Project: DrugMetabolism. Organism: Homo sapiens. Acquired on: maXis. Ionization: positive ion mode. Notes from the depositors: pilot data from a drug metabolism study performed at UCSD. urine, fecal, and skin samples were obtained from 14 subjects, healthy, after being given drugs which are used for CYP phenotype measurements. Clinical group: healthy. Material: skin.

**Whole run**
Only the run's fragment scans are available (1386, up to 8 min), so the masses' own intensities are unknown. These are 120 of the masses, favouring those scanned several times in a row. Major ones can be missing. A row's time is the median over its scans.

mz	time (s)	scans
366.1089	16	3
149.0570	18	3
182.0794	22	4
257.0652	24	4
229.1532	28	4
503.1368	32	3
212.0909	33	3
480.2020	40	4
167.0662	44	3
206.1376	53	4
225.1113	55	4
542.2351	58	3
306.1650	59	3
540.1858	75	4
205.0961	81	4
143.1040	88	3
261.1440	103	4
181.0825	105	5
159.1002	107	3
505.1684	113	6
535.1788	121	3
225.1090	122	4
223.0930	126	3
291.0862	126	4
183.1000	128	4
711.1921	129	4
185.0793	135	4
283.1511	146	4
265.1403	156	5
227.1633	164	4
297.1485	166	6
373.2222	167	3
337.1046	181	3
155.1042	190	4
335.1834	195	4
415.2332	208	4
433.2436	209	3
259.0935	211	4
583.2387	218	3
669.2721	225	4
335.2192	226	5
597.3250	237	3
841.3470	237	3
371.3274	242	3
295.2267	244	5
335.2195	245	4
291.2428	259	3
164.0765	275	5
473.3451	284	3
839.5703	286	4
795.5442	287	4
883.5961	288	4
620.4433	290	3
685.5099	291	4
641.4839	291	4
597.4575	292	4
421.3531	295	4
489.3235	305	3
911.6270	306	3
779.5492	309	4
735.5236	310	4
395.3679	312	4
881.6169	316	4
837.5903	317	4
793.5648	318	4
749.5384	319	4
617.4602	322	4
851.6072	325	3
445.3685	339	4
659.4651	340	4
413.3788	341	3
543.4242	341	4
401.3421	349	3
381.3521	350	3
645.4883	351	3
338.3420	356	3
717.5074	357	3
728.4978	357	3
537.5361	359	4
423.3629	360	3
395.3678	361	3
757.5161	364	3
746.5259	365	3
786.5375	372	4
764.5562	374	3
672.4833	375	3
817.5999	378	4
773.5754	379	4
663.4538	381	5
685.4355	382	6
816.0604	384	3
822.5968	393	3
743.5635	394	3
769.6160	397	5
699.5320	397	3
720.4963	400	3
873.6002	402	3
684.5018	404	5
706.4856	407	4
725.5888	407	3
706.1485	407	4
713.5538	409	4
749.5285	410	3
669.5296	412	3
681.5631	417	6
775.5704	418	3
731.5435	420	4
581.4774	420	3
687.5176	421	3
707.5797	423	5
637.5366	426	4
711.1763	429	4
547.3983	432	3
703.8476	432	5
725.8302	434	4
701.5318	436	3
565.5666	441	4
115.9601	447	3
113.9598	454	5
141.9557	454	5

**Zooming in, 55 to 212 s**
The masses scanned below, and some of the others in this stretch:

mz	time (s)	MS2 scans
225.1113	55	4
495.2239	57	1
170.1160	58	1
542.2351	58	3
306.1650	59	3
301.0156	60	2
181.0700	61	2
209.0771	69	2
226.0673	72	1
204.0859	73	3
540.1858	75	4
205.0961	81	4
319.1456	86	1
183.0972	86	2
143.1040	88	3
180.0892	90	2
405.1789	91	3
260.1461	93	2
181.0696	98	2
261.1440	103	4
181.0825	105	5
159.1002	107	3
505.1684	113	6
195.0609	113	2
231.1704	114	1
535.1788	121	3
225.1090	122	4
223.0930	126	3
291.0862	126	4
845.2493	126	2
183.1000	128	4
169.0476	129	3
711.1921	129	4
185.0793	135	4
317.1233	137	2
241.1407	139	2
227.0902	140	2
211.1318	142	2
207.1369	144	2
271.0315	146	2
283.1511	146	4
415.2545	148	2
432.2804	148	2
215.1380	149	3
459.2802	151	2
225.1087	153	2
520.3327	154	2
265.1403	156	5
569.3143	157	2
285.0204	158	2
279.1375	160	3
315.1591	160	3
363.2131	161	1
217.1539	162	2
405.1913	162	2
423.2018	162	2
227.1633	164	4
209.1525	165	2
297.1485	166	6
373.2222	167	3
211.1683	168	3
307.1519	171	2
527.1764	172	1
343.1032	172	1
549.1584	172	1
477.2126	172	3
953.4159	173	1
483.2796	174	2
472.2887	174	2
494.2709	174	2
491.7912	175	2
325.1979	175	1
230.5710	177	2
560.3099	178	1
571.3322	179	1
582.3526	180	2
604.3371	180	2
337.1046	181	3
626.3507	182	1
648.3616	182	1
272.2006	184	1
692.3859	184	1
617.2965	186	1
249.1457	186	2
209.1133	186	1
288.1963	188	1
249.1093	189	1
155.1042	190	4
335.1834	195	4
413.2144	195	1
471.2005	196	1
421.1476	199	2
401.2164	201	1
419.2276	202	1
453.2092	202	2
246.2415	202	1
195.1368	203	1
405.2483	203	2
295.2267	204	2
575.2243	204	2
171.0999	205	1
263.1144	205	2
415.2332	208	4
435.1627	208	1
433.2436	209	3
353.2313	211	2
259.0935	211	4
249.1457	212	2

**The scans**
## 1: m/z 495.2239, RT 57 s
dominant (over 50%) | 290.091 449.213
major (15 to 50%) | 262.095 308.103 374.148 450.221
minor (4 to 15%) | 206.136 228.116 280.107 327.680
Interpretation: Best ion formula, uncertain: C26H31N4O6+. Estimated probability 0.57.
Annotated peaks:
- 228.116 C6H18N3O6+
- 262.095 C16H12N3O+
- 280.107 C16H14N3O2+
- 290.091 C17H12N3O2+
- 308.103 C17H14N3O3+
- 374.148 C22H20N3O3+
- 449.213 C25H29N4O4+ loss of CH2O2

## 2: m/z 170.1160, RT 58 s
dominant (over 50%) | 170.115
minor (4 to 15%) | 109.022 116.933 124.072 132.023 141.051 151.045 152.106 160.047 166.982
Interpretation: Best ion formula, uncertain: C9H16NO2+. Possibly formed in the source.

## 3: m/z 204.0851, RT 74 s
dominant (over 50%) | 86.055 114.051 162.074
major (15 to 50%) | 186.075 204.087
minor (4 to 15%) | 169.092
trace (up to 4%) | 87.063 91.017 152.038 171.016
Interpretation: The ion is C8H14NO5+. This scan alone may not settle the call. Some main peaks are unassigned, so the spectrum may be mixed.

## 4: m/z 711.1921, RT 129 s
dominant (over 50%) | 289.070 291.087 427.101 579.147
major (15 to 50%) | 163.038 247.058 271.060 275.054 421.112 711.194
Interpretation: Ion C35H35O16+, likely [M+H]+ of C35H34O16; structure open. Estimated probability 0.98.
Possible structures for C35H34O16 [M+H]+ (probability):
- Oc1cc(O)c2c(c1)OC(c1ccc(O)c(O)c1)C(OC1OCC(O)C(O)C1O)C2c1c(O)cc(O)c2c1OC(c1ccc(O)c(O)c1)C(O)C2 (in silico): 0.09
- Oc1cc(O)c2c(c1)OC(c1ccc(O)c(O)c1)C(O)C2c1c(OC2OCC(O)C(O)C2O)cc(O)c2c1OC(c1ccc(O)c(O)c1)C(O)C2: 0.07
- something else: 0.84
Annotated peaks:
- 163.038 C9H7O3+
- 247.058 C13H11O5+
- 271.060 C15H11O5+
- 275.054 C14H11O6+
- 289.070 C15H13O6+
- 291.087 C15H15O6+
- 421.112 C20H21O10+
- 427.101 C22H19O9+
- 579.147 C30H27O12+
- 711.194 C35H35O16+ precursor

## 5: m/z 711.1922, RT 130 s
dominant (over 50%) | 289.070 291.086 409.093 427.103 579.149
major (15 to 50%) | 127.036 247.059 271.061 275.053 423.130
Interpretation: Ion C35H35O16+, likely [M+H]+ of C35H34O16; structure open. Estimated probability 0.98. Class: Flavonoids.
Possible structures for C35H34O16 [M+H]+ (probability):
- Oc1cc(O)c2c(c1)OC(c1ccc(O)c(O)c1)C(OC1OCC(O)C(O)C1O)C2c1c(O)cc(O)c2c1OC(c1ccc(O)c(O)c1)C(O)C2 (in silico): 0.09
- Oc1cc(O)c2c(c1)OC(c1ccc(O)c(O)c1)C(O)C2c1c(OC2OCC(O)C(O)C2O)cc(O)c2c1OC(c1ccc(O)c(O)c1)C(O)C2: 0.07
- something else: 0.84
Annotated peaks:
- 247.059 C13H11O5+
- 271.061 C15H11O5+
- 275.053 C14H11O6+
- 289.070 C15H13O6+
- 291.086 C15H15O6+
- 579.149 C30H27O12+

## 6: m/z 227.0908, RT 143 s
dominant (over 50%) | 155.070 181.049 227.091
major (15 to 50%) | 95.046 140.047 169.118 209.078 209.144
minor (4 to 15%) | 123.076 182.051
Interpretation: The ion is C11H15O5+. Estimated probability 0.97.
Possible structures for C11H14O5 [M+H]+ (probability):
- COc1cc(C(=O)CCO)cc(OC)c1O: 0.31
- 3-hydroxy-1-(3-hydroxy-4,5-dimethoxyphenyl)propan-1-one, COc1cc(C(=O)CCO)cc(O)c1OC: 0.04
- something else: 0.65
Annotated peaks:
- 155.070 C8H11O3+ loss of C3H4O2
- 181.049 C9H9O4+ loss of C2H6O
- 209.078 C11H13O4+ loss of H2O
- 227.091 C11H15O5+ precursor

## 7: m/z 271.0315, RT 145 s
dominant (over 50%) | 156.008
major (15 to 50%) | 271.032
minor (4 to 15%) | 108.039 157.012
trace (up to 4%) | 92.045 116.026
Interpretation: sulfamethizole, C9H10N4O2S2, [M+H]+, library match (level 2). SMILES Cc1nnc(NS(=O)(=O)c2ccc(N)cc2)s1.
Annotated peaks:
- 116.026 C3H6N3S+
- 271.032 C9H11N4O2S2+ precursor

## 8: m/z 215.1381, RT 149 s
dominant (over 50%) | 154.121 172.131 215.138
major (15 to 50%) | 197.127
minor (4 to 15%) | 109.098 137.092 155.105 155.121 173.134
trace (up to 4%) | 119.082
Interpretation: The ion is C10H19N2O3+. Estimated probability 1.00.
Annotated peaks:
- 137.092 C4H13N2O3+ loss of C6H6
- 154.121 C9H16NO+ loss of CH3NO2
- 155.105 C9H15O2+ loss of CH4N2O
- 172.131 C9H18NO2+ loss of HNCO
- 197.127 C10H17N2O2+ loss of H2O
- 215.138 C10H19N2O3+ precursor

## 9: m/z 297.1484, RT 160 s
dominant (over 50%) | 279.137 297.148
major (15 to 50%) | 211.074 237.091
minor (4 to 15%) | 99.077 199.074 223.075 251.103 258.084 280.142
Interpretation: The ion is C19H21O3+. Estimated probability 1.00.
Annotated peaks:
- 199.074 C13H11O2+ loss of C6H10O
- 211.074 C14H11O2+ loss of C5H10O
- 223.075 C15H11O2+ loss of C4H10O
- 237.091 C16H13O2+ loss of C3H8O
- 251.103 C17H15O2+ loss of C2H6O
- 279.137 C19H19O2+ loss of H2O
- 297.148 C19H21O3+ precursor

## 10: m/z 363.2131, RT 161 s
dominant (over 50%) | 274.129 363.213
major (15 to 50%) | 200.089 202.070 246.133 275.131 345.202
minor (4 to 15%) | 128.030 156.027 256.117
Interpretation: Best ion formula, uncertain: C21H31O5+. The call may need more than this one scan. Some main peaks are unassigned, so the spectrum may be mixed.

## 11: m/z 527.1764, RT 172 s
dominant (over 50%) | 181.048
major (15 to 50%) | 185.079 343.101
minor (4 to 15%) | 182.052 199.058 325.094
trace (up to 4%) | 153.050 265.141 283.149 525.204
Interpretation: Tentatively COc1cc(C(=O)OCC2OC(Oc3cc(OC)c(OC)c(OC)c3)C(O)C(O)C2O)cc(OC)c1O or a related isomer (C24H30O13, [M+H]+). Estimated probability 0.53.
Possible structures for C24H30O13 [M+H]+ (probability):
- COc1cc(C(=O)OCC2OC(Oc3cc(OC)c(OC)c(OC)c3)C(O)C(O)C2O)cc(OC)c1O: 0.12
- COc1cc(OC)c(OC2OC(COC(=O)c3cc(OC)c(O)c(OC)c3)C(O)C(O)C2O)c(OC)c1 (in silico): 0.04
- something else: 0.84
Annotated peaks:
- 181.048 C9H9O4+
- 185.079 C9H13O4+
- 199.058 C9H11O5+
- 343.101 C15H19O9+

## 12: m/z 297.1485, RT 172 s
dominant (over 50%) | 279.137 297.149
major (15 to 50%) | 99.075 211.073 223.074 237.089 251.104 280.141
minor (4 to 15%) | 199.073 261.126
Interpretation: The ion is C19H21O3+. Estimated probability 1.00.
Annotated peaks:
- 199.073 C13H11O2+ loss of C6H10O
- 211.073 C14H11O2+ loss of C5H10O
- 223.074 C15H11O2+ loss of C4H10O
- 237.089 C16H13O2+ loss of C3H8O
- 251.104 C17H15O2+ loss of C2H6O
- 261.126 C19H17O+ loss of 2 H2O
- 279.137 C19H19O2+ loss of H2O
- 297.149 C19H21O3+ precursor

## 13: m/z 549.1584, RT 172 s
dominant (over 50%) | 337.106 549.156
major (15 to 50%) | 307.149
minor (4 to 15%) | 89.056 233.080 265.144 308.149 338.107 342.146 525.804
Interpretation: Elutes with scan 11, and the two masses fit one molecule, C24H30O13, as [M+H]+ there and [M+Na]+ here. That would make the ion C24H30NaO13+.
Annotated peaks:
- 265.144 C15H21O4+
- 307.149 C15H24NaO5+
- 549.156 C24H30NaO13+ precursor

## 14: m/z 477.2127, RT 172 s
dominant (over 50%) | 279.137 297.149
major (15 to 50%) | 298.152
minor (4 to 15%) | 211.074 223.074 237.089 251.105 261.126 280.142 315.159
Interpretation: Ion C25H33O9+, likely [M+H]+ of C25H32O9; structure open. Estimated probability 0.98.
Annotated peaks:
- 211.074 C14H11O2+
- 223.074 C15H11O2+
- 237.089 C16H13O2+
- 251.105 C17H15O2+
- 261.126 C19H17O+
- 279.137 C19H19O2+
- 297.149 C19H21O3+
- 315.159 C19H23O4+

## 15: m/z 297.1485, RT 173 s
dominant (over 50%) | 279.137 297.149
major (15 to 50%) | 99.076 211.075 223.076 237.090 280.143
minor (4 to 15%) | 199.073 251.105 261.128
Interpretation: The ion is C19H21O3+. Estimated probability 1.00.
Annotated peaks:
- 199.073 C13H11O2+ loss of C6H10O
- 211.075 C14H11O2+ loss of C5H10O
- 223.076 C15H11O2+ loss of C4H10O
- 237.090 C16H13O2+ loss of C3H8O
- 251.105 C17H15O2+ loss of C2H6O
- 261.128 C19H17O+ loss of 2 H2O
- 279.137 C19H19O2+ loss of H2O
- 297.149 C19H21O3+ precursor

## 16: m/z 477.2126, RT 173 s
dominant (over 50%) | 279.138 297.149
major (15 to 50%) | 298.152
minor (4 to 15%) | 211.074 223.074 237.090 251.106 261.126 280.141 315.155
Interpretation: Ion C25H33O9+, likely [M+H]+ of C25H32O9; structure open. Estimated probability 0.98.
Annotated peaks:
- 211.074 C14H11O2+
- 223.074 C15H11O2+
- 237.090 C16H13O2+
- 251.106 C17H15O2+
- 261.126 C19H17O+
- 279.138 C19H19O2+
- 297.149 C19H21O3+
- 315.155 C19H23O4+

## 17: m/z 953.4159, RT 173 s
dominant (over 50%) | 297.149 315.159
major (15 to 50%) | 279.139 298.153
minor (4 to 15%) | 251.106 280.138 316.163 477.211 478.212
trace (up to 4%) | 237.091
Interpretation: Elutes with scan 14, and together they fit one molecule, C25H32O9, as [M+H]+ there and [2M+H]+ here. So this ion is probably C50H65O18+.
Possible structures for C25H32O9 [2M+H]+ (probability):
- OCC1OC(OC2CCc3ccc(O)c(c3)-c3cc(ccc3O)CCC(O)C2)C(O)C(O)C1O: 0.24
- something else: 0.76
Annotated peaks:
- 251.106 C17H15O2+
- 279.139 C19H19O2+
- 297.149 C19H21O3+
- 315.159 C19H23O4+

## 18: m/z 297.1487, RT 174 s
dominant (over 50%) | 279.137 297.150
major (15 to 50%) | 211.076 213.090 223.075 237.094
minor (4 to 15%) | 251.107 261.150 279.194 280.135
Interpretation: The ion is C19H21O3+. Estimated probability 0.96.
Possible structures for C19H20O3 [M+H]+ (probability):
- Cryptotanshinone, CC1COC2=C1C(=O)C(=O)c1c2ccc2c1CCCC2(C)C: 0.11
- something else: 0.89
Annotated peaks:
- 211.076 C14H11O2+ loss of C5H10O
- 213.090 C14H13O2+ loss of C5H8O
- 223.075 C15H11O2+ loss of C4H10O
- 251.107 C17H15O2+ loss of C2H6O
- 279.137 C19H19O2+ loss of H2O
- 297.150 C19H21O3+ precursor

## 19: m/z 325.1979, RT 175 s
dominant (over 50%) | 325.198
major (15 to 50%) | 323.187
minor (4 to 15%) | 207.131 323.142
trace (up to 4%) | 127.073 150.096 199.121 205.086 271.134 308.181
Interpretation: Best ion formula, uncertain: C16H30NaO5+. This scan alone may not settle the call.

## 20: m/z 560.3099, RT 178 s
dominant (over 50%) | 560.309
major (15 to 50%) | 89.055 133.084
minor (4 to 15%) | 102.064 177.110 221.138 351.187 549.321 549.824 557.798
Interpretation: Best ion formula, uncertain: C27H46NO11+. This ion alone may not settle the call.

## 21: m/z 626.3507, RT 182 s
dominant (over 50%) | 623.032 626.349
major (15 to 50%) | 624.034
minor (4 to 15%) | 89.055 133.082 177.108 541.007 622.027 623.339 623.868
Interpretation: Best ion formula, uncertain: C32H52NO11+. This scan alone may not settle the call. Some main peaks are unassigned, so the spectrum may be mixed.

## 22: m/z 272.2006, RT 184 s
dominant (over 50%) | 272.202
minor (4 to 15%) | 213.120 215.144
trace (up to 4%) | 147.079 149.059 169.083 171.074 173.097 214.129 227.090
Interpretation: Best ion formula, uncertain: C18H26NO+.

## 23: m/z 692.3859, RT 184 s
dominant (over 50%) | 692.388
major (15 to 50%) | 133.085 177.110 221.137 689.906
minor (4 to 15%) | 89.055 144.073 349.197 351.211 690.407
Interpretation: Best ion formula, uncertain: C33H58NO14+. Estimated probability 0.59.
Annotated peaks:
- 133.085 C6H13O3+
- 177.110 C8H17O4+
- 221.137 C10H21O5+
- 692.388 C33H58NO14+ precursor

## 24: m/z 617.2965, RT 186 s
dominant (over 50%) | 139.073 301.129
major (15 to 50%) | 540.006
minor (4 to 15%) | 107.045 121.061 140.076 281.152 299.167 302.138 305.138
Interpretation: Best ion formula, uncertain: C33H45O11+. This scan alone may not settle the call. Some main peaks are unassigned, so the spectrum may be mixed.

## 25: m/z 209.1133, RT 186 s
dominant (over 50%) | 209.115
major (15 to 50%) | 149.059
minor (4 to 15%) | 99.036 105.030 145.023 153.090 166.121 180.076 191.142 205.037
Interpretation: Best ion formula, uncertain: C10H18NaO3+. This scan alone may not settle the call.

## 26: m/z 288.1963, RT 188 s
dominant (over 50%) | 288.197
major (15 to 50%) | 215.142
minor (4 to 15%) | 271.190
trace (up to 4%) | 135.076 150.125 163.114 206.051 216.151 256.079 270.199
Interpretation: Best ion formula, uncertain: C18H26NO2+. Estimated probability 0.54.
Annotated peaks:
- 150.125 C10H16N+
- 215.142 C15H19O+ loss of C3H7NO
- 288.197 C18H26NO2+ precursor

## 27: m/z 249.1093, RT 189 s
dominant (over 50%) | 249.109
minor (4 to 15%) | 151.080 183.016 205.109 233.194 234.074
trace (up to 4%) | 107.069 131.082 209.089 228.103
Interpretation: The ion is C12H18NaO4+. This ion alone may not settle the call.

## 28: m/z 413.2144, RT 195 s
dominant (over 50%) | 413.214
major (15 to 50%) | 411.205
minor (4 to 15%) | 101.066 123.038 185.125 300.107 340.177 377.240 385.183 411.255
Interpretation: The ion is C19H34NaO8+. This ion alone may not settle the call.

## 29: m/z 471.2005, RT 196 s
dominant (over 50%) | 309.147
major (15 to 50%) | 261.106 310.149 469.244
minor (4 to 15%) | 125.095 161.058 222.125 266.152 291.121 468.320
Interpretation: Best ion formula, uncertain: C26H31O8+. This scan alone may not settle the call. Estimated probability 0.77.
Annotated peaks:
- 125.095 C8H13O+
- 161.058 C10H9O2+
- 291.121 C16H19O5+
- 309.147 C20H21O3+

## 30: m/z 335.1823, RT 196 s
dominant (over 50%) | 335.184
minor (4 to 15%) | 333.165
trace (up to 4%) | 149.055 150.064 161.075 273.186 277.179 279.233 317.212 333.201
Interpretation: Best ion formula, uncertain: C17H28NaO5+. This ion alone may not settle the call.

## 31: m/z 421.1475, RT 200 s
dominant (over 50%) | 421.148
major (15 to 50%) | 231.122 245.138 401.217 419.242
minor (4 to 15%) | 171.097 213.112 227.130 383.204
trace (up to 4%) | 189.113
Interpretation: Best ion formula, uncertain: C19H26NaO9+. This ion alone may not settle the call.

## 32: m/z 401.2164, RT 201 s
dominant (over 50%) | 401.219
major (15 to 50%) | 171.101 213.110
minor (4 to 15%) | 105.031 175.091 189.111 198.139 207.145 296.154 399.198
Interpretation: The ion is C20H33O8+. This ion alone may not settle the call.

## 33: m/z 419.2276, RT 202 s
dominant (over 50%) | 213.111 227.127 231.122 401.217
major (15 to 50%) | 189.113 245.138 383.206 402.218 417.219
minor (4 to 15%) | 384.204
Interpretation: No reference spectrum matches. Formula: undetermined. Losses from the precursor: H2O to 401.217, 2 H2O to 383.206.

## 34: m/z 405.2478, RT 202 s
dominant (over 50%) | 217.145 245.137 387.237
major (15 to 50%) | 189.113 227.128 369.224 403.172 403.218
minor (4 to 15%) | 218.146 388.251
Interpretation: Best ion formula, uncertain: C20H37O8+.
Annotated peaks:
- 189.113 C9H17O4+
- 217.145 C11H21O4+
- 227.128 C12H19O4+
- 245.137 C12H21O5+
- 369.224 C20H33O6+ loss of 2 H2O
- 387.237 C20H35O7+ loss of H2O

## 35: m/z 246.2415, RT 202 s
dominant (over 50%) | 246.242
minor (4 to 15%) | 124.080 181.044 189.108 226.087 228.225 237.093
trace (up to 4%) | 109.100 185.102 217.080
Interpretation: Best ion formula, uncertain: C14H32NO2+. This scan alone may not settle the call.

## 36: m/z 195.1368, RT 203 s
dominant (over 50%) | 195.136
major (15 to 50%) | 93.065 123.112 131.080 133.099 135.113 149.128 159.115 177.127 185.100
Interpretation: Best ion formula, uncertain: C12H19O2+.

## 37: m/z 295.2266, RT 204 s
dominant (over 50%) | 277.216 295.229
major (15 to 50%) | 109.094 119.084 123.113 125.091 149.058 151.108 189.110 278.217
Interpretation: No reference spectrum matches. Formula: undetermined. Losses from the precursor: H2O to 277.216.

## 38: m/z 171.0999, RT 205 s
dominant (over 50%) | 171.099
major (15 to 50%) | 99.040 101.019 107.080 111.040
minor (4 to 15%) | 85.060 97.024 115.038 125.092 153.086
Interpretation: The ion is C9H15O3+. This scan alone may not settle the call. Some main peaks are unassigned, so the spectrum may be mixed.

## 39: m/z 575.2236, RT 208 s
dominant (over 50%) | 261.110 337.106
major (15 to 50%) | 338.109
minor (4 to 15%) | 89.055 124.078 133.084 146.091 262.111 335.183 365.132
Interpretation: Best ion formula, uncertain: C31H36NaO9+. Estimated probability 0.60.
Annotated peaks:
- 365.132 C20H22NaO5+

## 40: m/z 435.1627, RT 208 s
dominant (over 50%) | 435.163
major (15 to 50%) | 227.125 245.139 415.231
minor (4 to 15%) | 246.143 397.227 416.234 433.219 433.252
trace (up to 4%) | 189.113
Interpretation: Best ion formula, uncertain: C20H28NaO9+. This scan alone may not settle the call.

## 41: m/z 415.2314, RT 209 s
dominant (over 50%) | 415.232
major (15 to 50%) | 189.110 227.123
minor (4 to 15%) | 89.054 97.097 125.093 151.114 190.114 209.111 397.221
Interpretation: The ion is C21H35O8+. This ion alone may not settle the call.

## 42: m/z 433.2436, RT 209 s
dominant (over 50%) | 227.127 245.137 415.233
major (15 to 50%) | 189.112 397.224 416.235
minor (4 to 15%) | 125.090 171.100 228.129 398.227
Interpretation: Best ion formula, uncertain: C21H37O9+.
Annotated peaks:
- 171.100 C9H15O3+
- 189.112 C9H17O4+
- 227.127 C12H19O4+
- 245.137 C12H21O5+
- 397.224 C21H33O7+ loss of 2 H2O
- 415.233 C21H35O8+ loss of H2O

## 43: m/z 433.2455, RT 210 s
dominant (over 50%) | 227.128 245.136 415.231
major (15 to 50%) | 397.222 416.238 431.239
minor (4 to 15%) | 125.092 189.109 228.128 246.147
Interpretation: Best ion formula, uncertain: C21H37O9+.
Annotated peaks:
- 227.128 C12H19O4+
- 245.136 C12H21O5+
- 397.222 C21H33O7+ loss of 2 H2O
- 415.231 C21H35O8+ loss of H2O

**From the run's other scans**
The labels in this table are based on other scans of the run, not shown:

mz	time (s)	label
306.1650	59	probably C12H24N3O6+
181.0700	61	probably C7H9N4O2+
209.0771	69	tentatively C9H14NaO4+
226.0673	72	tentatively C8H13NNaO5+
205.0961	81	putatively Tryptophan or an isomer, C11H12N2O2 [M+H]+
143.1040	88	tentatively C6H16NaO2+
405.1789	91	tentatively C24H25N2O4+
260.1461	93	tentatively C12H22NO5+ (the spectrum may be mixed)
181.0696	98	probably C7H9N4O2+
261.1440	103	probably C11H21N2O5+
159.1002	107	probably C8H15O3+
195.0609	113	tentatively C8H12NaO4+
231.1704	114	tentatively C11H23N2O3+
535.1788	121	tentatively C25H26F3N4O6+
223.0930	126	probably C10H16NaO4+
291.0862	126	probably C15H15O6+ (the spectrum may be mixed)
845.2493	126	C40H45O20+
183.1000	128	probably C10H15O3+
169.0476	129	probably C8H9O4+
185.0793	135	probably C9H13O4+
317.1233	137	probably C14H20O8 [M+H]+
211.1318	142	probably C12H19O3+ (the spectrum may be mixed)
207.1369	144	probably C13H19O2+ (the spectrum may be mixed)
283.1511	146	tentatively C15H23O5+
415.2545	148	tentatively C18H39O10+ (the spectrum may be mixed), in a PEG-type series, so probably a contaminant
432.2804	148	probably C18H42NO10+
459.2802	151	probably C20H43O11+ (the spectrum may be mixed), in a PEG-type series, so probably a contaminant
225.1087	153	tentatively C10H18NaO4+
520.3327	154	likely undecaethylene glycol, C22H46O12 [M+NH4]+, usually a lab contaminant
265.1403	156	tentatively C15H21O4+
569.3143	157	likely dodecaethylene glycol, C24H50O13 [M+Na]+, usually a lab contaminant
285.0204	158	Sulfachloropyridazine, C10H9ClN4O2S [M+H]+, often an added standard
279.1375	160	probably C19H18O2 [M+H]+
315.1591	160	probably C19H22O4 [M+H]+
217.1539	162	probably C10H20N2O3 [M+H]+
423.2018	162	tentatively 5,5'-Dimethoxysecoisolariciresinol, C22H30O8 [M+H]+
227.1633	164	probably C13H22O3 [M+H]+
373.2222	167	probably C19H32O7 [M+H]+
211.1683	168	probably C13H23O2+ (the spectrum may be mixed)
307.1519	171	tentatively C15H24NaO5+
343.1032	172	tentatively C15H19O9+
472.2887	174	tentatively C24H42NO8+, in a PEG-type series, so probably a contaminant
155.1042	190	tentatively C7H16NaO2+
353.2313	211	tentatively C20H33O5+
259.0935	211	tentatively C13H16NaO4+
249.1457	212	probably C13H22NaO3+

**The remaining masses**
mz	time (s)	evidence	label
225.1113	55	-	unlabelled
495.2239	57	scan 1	tentatively C26H31N4O6+
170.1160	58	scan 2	tentatively C9H16NO2+
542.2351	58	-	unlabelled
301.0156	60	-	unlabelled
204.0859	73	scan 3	probably C8H14NO5+ (the spectrum may be mixed)
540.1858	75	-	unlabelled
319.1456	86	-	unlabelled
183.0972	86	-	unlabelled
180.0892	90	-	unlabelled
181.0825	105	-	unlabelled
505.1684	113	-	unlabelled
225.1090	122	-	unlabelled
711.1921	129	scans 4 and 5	probably C35H34O16 [M+H]+
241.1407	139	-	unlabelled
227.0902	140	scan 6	C11H15O5+
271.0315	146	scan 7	putatively sulfamethizole, C9H10N4O2S2 [M+H]+, often an added standard
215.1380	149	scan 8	C10H19N2O3+
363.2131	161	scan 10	tentatively C21H31O5+ (the spectrum may be mixed)
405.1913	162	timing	probably [M+H-H2O]+ of the molecule that gives 423.2018 (tentatively 5,5'-Dimethoxysecoisolariciresinol)
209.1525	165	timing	probably [M+H-H2O]+ of the molecule that gives 227.1633 (C13H22O3)
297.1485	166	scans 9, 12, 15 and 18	C19H21O3+
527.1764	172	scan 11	tentatively COc1cc(C(=O)OCC2OC(Oc3cc(OC)c(OC)c(OC)c3)C(O)C(O)C2O)cc(OC)c1O or an isomer, C24H30O13 [M+H]+
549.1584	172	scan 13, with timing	probably [M+Na]+ of the molecule that gives 527.1764 (C24H30O13)
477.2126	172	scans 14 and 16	probably C25H32O9 [M+H]+
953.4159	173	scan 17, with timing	probably [2M+H]+ of the molecule that gives 477.2126 (C25H32O9)
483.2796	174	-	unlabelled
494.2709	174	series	probably a PEG-type polymer or detergent, one of a series 44.026 Da apart in neutral mass
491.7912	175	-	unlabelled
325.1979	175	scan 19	tentatively C16H30NaO5+
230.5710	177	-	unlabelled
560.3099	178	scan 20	tentatively C27H46NO11+, in a PEG-type series, so probably a contaminant
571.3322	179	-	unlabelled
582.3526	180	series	probably a PEG-type polymer or detergent, one of a series 44.026 Da apart in neutral mass
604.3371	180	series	probably a PEG-type polymer or detergent, one of a series 44.026 Da apart in neutral mass
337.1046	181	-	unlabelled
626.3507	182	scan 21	tentatively C32H52NO11+ (the spectrum may be mixed), in a PEG-type series, so probably a contaminant
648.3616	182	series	probably a PEG-type polymer or detergent, one of a series 44.026 Da apart in neutral mass
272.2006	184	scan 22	tentatively C18H26NO+
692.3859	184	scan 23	tentatively C33H58NO14+, in a PEG-type series, so probably a contaminant
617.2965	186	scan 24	tentatively C33H45O11+ (the spectrum may be mixed)
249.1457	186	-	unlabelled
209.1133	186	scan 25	tentatively C10H18NaO3+
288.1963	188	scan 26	tentatively C18H26NO2+
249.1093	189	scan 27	probably C12H18NaO4+
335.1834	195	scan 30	tentatively C17H28NaO5+
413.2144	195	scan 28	probably C19H34NaO8+
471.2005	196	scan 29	tentatively C26H31O8+
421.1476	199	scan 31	tentatively C19H26NaO9+
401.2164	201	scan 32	probably C20H33O8+
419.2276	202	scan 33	unlabelled
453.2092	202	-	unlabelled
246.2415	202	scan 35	tentatively C14H32NO2+
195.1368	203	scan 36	tentatively C12H19O2+
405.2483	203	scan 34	tentatively C20H37O8+
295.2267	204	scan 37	unlabelled
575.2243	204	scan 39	tentatively C31H36NaO9+
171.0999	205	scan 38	probably C9H15O3+ (the spectrum may be mixed)
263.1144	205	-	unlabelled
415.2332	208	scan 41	probably C21H35O8+
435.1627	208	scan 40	tentatively C20H28NaO9+
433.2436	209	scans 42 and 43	tentatively C21H37O9+

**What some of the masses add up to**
- At 162 s, 2 masses probably come from one molecule, tentatively 5,5'-Dimethoxysecoisolariciresinol (C22H30O8): 423.2018 [M+H]+ and 405.1913 [M+H-H2O]+.
- At 164 s, 2 masses probably come from one molecule, C13H22O3: 227.1633 [M+H]+ and 209.1525 [M+H-H2O]+.
- At 172 s, 2 masses probably come from one molecule, tentatively COc1cc(C(=O)OCC2OC(Oc3cc(OC)c(OC)c(OC)c3)C(O)C(O)C2O)cc(OC)c1O or an isomer (C24H30O13): 527.1764 [M+H]+ and 549.1584 [M+Na]+.
- At 172 s, 2 masses probably come from one molecule, C25H32O9: 477.2126 [M+H]+ and 953.4159 [2M+H]+.